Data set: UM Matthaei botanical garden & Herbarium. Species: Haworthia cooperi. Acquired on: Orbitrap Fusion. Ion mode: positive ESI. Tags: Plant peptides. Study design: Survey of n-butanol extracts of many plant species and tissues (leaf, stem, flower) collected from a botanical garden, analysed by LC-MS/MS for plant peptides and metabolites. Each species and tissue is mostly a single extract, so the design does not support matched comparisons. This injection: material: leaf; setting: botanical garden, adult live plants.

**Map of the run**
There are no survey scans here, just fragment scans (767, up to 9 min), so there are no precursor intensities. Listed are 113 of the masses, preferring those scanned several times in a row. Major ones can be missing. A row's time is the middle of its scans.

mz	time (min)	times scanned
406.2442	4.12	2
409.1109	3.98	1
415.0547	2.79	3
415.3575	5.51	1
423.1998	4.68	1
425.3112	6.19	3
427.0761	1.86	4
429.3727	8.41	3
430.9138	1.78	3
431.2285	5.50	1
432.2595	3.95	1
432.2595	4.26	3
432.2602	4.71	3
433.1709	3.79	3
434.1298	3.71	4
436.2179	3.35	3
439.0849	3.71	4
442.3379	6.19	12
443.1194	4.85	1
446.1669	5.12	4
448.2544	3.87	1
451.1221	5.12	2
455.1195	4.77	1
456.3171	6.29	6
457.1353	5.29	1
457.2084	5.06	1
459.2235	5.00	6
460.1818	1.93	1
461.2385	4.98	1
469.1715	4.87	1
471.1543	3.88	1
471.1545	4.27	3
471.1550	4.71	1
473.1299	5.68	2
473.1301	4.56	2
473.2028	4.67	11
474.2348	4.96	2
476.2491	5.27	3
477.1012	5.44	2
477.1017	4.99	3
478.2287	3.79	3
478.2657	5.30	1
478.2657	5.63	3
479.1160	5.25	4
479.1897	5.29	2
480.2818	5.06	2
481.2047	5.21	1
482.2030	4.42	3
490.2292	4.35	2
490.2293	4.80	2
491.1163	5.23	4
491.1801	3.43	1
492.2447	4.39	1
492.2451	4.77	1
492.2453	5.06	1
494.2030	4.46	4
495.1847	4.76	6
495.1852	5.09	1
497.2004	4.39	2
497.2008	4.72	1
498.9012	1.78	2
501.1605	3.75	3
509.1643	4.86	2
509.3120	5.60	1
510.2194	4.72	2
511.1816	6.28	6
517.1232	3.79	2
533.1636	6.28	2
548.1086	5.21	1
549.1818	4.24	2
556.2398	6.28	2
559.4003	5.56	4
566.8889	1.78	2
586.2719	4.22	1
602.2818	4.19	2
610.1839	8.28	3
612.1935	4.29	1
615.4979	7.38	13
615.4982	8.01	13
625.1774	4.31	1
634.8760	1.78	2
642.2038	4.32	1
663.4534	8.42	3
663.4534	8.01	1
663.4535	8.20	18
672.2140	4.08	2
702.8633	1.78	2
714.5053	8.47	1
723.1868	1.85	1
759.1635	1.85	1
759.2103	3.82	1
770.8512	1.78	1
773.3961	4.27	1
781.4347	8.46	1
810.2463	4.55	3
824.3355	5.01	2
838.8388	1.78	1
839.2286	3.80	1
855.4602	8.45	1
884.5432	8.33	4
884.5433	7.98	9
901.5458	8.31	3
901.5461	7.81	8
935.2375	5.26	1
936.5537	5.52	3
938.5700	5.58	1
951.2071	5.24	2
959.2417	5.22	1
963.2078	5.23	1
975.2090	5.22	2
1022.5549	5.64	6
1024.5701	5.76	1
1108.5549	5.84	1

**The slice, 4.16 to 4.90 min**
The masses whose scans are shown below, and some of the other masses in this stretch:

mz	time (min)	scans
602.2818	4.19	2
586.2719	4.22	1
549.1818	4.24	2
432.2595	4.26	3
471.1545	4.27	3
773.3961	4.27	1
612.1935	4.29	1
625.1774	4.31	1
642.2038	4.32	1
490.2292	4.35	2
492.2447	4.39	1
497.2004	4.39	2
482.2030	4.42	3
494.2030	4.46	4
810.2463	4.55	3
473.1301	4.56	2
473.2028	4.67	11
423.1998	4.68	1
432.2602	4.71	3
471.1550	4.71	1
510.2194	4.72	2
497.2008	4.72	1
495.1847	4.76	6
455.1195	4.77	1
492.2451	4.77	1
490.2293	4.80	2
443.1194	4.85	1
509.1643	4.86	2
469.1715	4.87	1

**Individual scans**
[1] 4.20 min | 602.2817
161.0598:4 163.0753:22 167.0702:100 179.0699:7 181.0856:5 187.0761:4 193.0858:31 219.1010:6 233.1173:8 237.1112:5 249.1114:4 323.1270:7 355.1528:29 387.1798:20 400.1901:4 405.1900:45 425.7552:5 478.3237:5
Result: Peaks explained: 405.1900 C22H29O7+, 167.0702 C9H11O3+. Tentatively COc1cc(CC(CO)C(COC2OC(CO)C(O)C(O)C2O)Cc2cc(OC)c(O)c(OC)c2)cc(OC)c1O or a related isomer (C28H40O13, [M+NH4]+). (p = 0.51). Likely class: Lignan glycosides.
Possible structures for C28H40O13 [M+NH4]+ (probability): COc1cc(CC(CO)C(COC2OC(CO)C(O)C(O)C2O)Cc2cc(OC)c(O)c(OC)c2)cc(OC)c1O 0.23 | COCC(Cc1cc(OC)c(O)c(OC)c1)C(COC1OC(CO)C(O)C(O)C1O)Cc1cc(O)c(O)c(OC)c1 0.04 | COc1cc(CC(CO)C(CO)Cc2cc(OC)c(OC3OC(CO)C(O)C(O)C3O)c(OC)c2)cc(OC)c1O 0.03 | none of these 0.70

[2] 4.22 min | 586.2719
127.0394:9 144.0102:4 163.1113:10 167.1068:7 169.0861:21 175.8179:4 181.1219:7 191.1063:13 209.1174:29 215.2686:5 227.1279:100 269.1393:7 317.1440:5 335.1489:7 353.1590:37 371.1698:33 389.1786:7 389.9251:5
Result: Fragments: 227.1279 C12H19O4+, 209.1174 C12H17O3+, 191.1063 C12H15O2+, 169.0861 C9H13O3+, 163.1113 C11H15O+, 127.0394 C6H7O3+. Ion C24H44NO15+, likely [M+NH4]+ of C24H40O15; structure open. (p = 0.72)

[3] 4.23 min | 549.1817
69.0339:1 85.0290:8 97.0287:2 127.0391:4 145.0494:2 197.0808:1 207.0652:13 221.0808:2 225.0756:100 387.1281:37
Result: Peaks explained: 387.1281 C17H23O10+, 225.0756 C11H13O5+, 207.0652 C11H11O4+. The ion is C23H33O15+. (p = 1.00)

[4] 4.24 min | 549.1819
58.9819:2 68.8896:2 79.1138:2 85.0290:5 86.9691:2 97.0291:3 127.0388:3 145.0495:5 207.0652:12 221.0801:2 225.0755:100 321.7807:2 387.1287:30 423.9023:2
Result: Assigned ions: 387.1287 C17H23O10+, 225.0755 C11H13O5+, 207.0652 C11H11O4+, 145.0495 C6H9O4+, 85.0290 C4H5O2+. The ion is C23H33O15+. (p = 1.00)

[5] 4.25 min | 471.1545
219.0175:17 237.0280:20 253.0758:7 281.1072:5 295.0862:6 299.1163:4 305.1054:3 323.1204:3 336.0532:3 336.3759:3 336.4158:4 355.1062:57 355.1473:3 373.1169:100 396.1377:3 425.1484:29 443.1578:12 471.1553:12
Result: Precursor loses CH2O2 to 425.1484. Formula candidates: C19H27N4O8S+ 0.13. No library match.

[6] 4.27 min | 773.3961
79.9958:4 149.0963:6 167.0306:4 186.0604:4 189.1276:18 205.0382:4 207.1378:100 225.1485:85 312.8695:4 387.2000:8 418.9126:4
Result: Fragment formulas: 387.2000 C19H31O8+, 225.1485 C13H21O3+, 207.1378 C13H19O2+, 189.1276 C13H17O+, 149.0963 C10H13O+. The ion is C38H61O16+. (p = 0.97)

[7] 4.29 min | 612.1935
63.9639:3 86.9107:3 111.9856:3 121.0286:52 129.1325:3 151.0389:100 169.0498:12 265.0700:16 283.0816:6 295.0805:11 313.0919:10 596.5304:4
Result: Peaks explained: 313.0919 C14H17O8+, 295.0805 C14H15O7+, 265.0700 C13H13O6+, 169.0498 C8H9O4+, 151.0389 C8H7O3+, 121.0286 C7H5O2+. Likely COc1cc2ccc1OC1OC(COC(=O)c3ccc(cc3)OC3OC(COC2=O)C(O)C(O)C3O)C(O)C(O)C1O or a close isomer (C27H30O15, [M+NH4]+). (p = 0.70) Likely class: Tannins.

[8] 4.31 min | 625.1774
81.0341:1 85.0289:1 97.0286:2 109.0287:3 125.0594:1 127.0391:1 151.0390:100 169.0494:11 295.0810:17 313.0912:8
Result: Assigned ions: 295.0810 C14H15O7+, 151.0390 C8H7O3+. The ion is C28H33O16+. (p = 1.00)

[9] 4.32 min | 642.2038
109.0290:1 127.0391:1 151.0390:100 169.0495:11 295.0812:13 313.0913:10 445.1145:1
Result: Assigned ions: 313.0913 C14H17O8+, 295.0812 C14H15O7+, 169.0495 C8H9O4+, 151.0390 C8H7O3+. Ion C28H36NO16+, likely [M+NH4]+ of C28H32O16; structure open. (p = 0.98).
Possible structures for C28H32O16 [M+NH4]+ (probability): COc1cc2ccc1OC1OC(COC(=O)c3ccc(c(OC)c3)OC3OC(COC2=O)C(O)C(O)C3O)C(O)C(O)C1O 0.37 | none of these 0.63

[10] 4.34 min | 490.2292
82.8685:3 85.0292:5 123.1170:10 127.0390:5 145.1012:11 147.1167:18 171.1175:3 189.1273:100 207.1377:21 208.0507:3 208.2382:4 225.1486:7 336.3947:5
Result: Peaks explained: 225.1486 C13H21O3+, 207.1377 C13H19O2+, 189.1273 C13H17O+, 147.1167 C11H15+, 145.1012 C11H13+, 123.1170 C9H15+. Ion C22H36NO11+, likely [M+NH4]+ of C22H32O11; structure open. (p = 0.97)

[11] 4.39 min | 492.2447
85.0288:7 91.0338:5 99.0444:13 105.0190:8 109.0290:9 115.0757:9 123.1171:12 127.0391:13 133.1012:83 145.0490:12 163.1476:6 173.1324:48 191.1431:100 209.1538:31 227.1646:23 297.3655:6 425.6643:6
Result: Peaks explained: 191.1431 C13H19O+, 133.1012 C10H13+. Ion C22H38NO11+, likely [M+NH4]+ of C22H34O11; structure open. (p = 0.95)

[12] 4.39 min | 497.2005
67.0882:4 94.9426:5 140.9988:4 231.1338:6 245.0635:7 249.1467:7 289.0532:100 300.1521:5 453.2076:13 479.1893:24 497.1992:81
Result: Comes out with scan 11, and the two masses fit one molecule, C22H34O11, as [M+NH4]+ there and [M+Na]+ here. The ion is then C22H34NaO11+.

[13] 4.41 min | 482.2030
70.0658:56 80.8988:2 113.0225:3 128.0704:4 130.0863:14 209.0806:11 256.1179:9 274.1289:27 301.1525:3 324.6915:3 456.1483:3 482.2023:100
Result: Ion formula probably C23H32NO10+. This scan alone may not settle the call. (p = 0.87)

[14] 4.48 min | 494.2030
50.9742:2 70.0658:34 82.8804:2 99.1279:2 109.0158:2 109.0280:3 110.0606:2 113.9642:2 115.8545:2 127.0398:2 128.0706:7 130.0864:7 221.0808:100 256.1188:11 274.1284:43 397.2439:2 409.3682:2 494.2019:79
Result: Ion formula probably C24H32NO10+. This scan alone may not settle the call. (p = 0.71).
Possible structures for C24H31NO10 [M+H]+ (probability): O=C(O)CC1CCC(=O)C1CC=CCCOC1OC(COC(=O)c2cccnc2)C(O)C(O)C1O (in silico) 0.12 | none of these 0.88

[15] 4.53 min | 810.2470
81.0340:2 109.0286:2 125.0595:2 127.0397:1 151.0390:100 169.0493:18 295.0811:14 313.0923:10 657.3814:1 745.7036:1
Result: Peaks explained: 313.0923 C14H17O8+, 295.0811 C14H15O7+, 169.0493 C8H9O4+, 151.0390 C8H7O3+. Ion C36H44NO20+, likely [M+NH4]+ of C36H40O20; structure open. (p = 0.97). Likely class: Tannins.
Possible structures for C36H40O20 [M+NH4]+ (probability): COc1cc(C(=O)OCC2OC(Oc3ccc(C(=O)OCC4OC(Oc5ccc(C(=O)O)cc5OC)C(O)C(O)C4O)cc3OC)C(O)C(O)C2O)ccc1O (in silico) 0.10 | none of these 0.90

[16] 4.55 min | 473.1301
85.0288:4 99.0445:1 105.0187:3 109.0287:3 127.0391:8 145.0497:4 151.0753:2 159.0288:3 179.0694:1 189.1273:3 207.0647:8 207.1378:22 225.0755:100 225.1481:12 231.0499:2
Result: Fragments with one fitting formula: 127.0391 C6H7O3+. Formula candidates: C20H25O13+ 0.76. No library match.

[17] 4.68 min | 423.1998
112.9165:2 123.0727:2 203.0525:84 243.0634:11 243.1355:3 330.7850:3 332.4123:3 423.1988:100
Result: Ion formula probably C20H32NaO8+. (p = 0.72).
Possible structures for C20H32O8 [M+Na]+ (probability): CC(=O)C=CC=C1C(C)(C)CC(O)CC1(C)OC1OC(CO)C(O)C(O)C1O 0.20 | CC(=O)C(C)=C=C1C(C)(C)CC(O)CC1(C)OC1OC(CO)C(O)C(O)C1O 0.05 | CC(=O)C=CC=C1C(C)(C)CC(OC2OC(CO)C(O)C(O)C2O)CC1(C)O 0.04 | none of these 0.71

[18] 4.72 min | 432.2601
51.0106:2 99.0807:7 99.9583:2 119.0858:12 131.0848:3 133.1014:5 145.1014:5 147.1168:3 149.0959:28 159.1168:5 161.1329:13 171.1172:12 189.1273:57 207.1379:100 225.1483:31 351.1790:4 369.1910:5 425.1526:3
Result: Ion C21H38NO8+, likely [M+NH4]+ of C21H34O8; structure open. (p = 0.87) Likely class: Prenol lipids. This scan alone may not settle the call.

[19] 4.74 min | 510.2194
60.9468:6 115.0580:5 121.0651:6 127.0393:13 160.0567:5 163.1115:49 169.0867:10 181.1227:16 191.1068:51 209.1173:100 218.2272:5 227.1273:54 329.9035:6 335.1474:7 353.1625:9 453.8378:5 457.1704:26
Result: Fragment formulas: 457.1704 C21H29O11+, 227.1273 C12H19O4+, 209.1173 C12H17O3+, 191.1068 C12H15O2+, 181.1227 C11H17O2+, 163.1115 C11H15O+. Ion C21H36NO13+, likely [M+NH4]+ of C21H32O13; structure open. (p = 0.95)

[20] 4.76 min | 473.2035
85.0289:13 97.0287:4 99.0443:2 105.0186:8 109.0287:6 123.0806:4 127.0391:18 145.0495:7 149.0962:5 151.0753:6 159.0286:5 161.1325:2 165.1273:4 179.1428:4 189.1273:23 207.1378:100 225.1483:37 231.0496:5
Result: Peaks explained: 225.1483 C13H21O3+, 207.1378 C13H19O2+. The ion is C22H33O11+. (p = 0.99)

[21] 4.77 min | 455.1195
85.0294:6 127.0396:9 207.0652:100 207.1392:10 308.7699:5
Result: Peaks explained: 207.1392 C13H19O2+, 207.0652 C11H11O4+, 127.0396 C6H7O3+. The ion is C20H23O12+. (p = 0.93)

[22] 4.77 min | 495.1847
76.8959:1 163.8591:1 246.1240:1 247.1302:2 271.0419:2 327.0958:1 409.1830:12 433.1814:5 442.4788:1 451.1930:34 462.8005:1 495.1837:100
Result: Assigned product ions: 451.1930 C21H32NaO9+, 433.1814 C21H30NaO8+, 409.1830 C19H30NaO8+, 271.0419 C9H12NaO8+, 247.1302 C13H20NaO3+. Ion C22H32NaO11+, likely [M+Na]+ of C22H32O11; structure open. (p = 0.95)

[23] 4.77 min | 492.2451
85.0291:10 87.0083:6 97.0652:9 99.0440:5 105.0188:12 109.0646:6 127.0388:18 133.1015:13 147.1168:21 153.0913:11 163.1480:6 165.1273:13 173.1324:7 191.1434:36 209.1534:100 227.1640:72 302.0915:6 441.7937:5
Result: Assigned ions: 227.1640 C13H23O3+, 209.1534 C13H21O2+, 191.1434 C13H19O+, 147.1168 C11H15+. Ion C22H38NO11+, likely [M+NH4]+ of C22H34O11; structure open. (p = 0.97)

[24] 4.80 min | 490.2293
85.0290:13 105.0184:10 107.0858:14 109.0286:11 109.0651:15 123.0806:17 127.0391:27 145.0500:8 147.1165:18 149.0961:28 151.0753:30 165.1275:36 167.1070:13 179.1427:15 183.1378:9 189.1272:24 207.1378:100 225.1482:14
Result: Appears at about the same time as scan 22, and the two masses fit one molecule, C22H32O11, as [M+Na]+ there and [M+NH4]+ here. That would make the ion C22H36NO11+.

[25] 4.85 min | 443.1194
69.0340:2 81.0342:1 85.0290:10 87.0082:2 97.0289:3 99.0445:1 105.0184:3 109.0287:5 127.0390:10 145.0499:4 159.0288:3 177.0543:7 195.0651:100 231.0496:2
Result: Fragments: 195.0651 C10H11O4+, 177.0543 C10H9O3+, 127.0390 C6H7O3+, 85.0290 C4H5O2+. Ion C19H23O12+, likely [M+H]+ of C19H22O12; structure open. (p = 0.82).
Possible structures for C19H22O12 [M+H]+ (probability): C=CC1C2=CCOC(=O)C2=COC1OC1OC(COC(=O)CC(=O)O)C(O)C(O)C1O (in silico) 0.20 | none of these 0.80

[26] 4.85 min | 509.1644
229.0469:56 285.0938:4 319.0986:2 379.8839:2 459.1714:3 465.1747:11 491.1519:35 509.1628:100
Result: Precursor loses CO2 to 465.1747. Ion formula probably C24H29O12+. This scan alone may not settle the call.

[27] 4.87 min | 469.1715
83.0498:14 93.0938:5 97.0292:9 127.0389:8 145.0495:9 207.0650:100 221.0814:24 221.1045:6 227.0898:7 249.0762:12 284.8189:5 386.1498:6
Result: Ion formula probably C22H29O11+. This scan alone may not settle the call. (p = 0.82)

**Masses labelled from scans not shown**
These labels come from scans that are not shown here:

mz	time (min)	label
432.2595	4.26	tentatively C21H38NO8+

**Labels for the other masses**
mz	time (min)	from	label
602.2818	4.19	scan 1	tentatively COc1cc(CC(CO)C(COC2OC(CO)C(O)C(O)C2O)Cc2cc(OC)c(O)c(OC)c2)cc(OC)c1O or an isomer, C28H40O13 [M+NH4]+
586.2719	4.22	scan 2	probably C24H40O15 [M+NH4]+
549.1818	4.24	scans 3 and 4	C23H33O15+
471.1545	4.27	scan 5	unknown
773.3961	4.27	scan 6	C38H61O16+
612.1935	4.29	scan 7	likely COc1cc2ccc1OC1OC(COC(=O)c3ccc(cc3)OC3OC(COC2=O)C(O)C(O)C3O)C(O)C(O)C1O or an isomer, C27H30O15 [M+NH4]+
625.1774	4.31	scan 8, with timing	probably [M+H]+ of the molecule that gives 642.2038 (C28H32O16)
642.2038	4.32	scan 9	probably C28H32O16 [M+NH4]+
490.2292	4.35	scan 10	probably C22H32O11 [M+NH4]+
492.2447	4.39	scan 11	probably C22H34O11 [M+NH4]+
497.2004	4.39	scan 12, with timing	probably [M+Na]+ of the molecule that gives 492.2447 (C22H34O11)
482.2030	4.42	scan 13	tentatively C23H32NO10+
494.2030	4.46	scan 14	tentatively C24H32NO10+
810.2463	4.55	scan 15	probably C36H40O20 [M+NH4]+
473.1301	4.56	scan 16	unknown
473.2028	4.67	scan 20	C22H33O11+
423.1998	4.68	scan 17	tentatively C20H32NaO8+
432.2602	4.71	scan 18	probably C21H34O8 [M+NH4]+
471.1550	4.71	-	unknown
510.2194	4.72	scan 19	probably C21H32O13 [M+NH4]+
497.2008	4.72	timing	probably [M+Na]+ of the molecule that gives 492.2451 (C22H34O11)
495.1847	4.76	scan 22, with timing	probably [M+Na]+ of the molecule that gives 490.2293 (C22H32O11)
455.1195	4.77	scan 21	C20H23O12+
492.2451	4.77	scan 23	probably C22H34O11 [M+NH4]+
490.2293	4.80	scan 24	probably C22H32O11 [M+NH4]+
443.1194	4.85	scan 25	probably C19H22O12 [M+H]+
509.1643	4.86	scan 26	tentatively C24H29O12+
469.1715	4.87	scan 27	tentatively C22H29O11+

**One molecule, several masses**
- At 4.32 min, 2 masses probably come from one molecule, C28H32O16: 642.2038 [M+NH4]+ and 625.1774 [M+H]+.
- At 4.39 min, 2 masses probably come from one molecule, C22H34O11: 492.2447 [M+NH4]+ and 497.2004 [M+Na]+.
- At 4.77 min, 2 masses probably come from one molecule, C22H34O11: 492.2451 [M+NH4]+ and 497.2008 [M+Na]+.
- At 4.80 min, 2 masses probably come from one molecule, C22H32O11: 490.2293 [M+NH4]+ and 495.1847 [M+Na]+.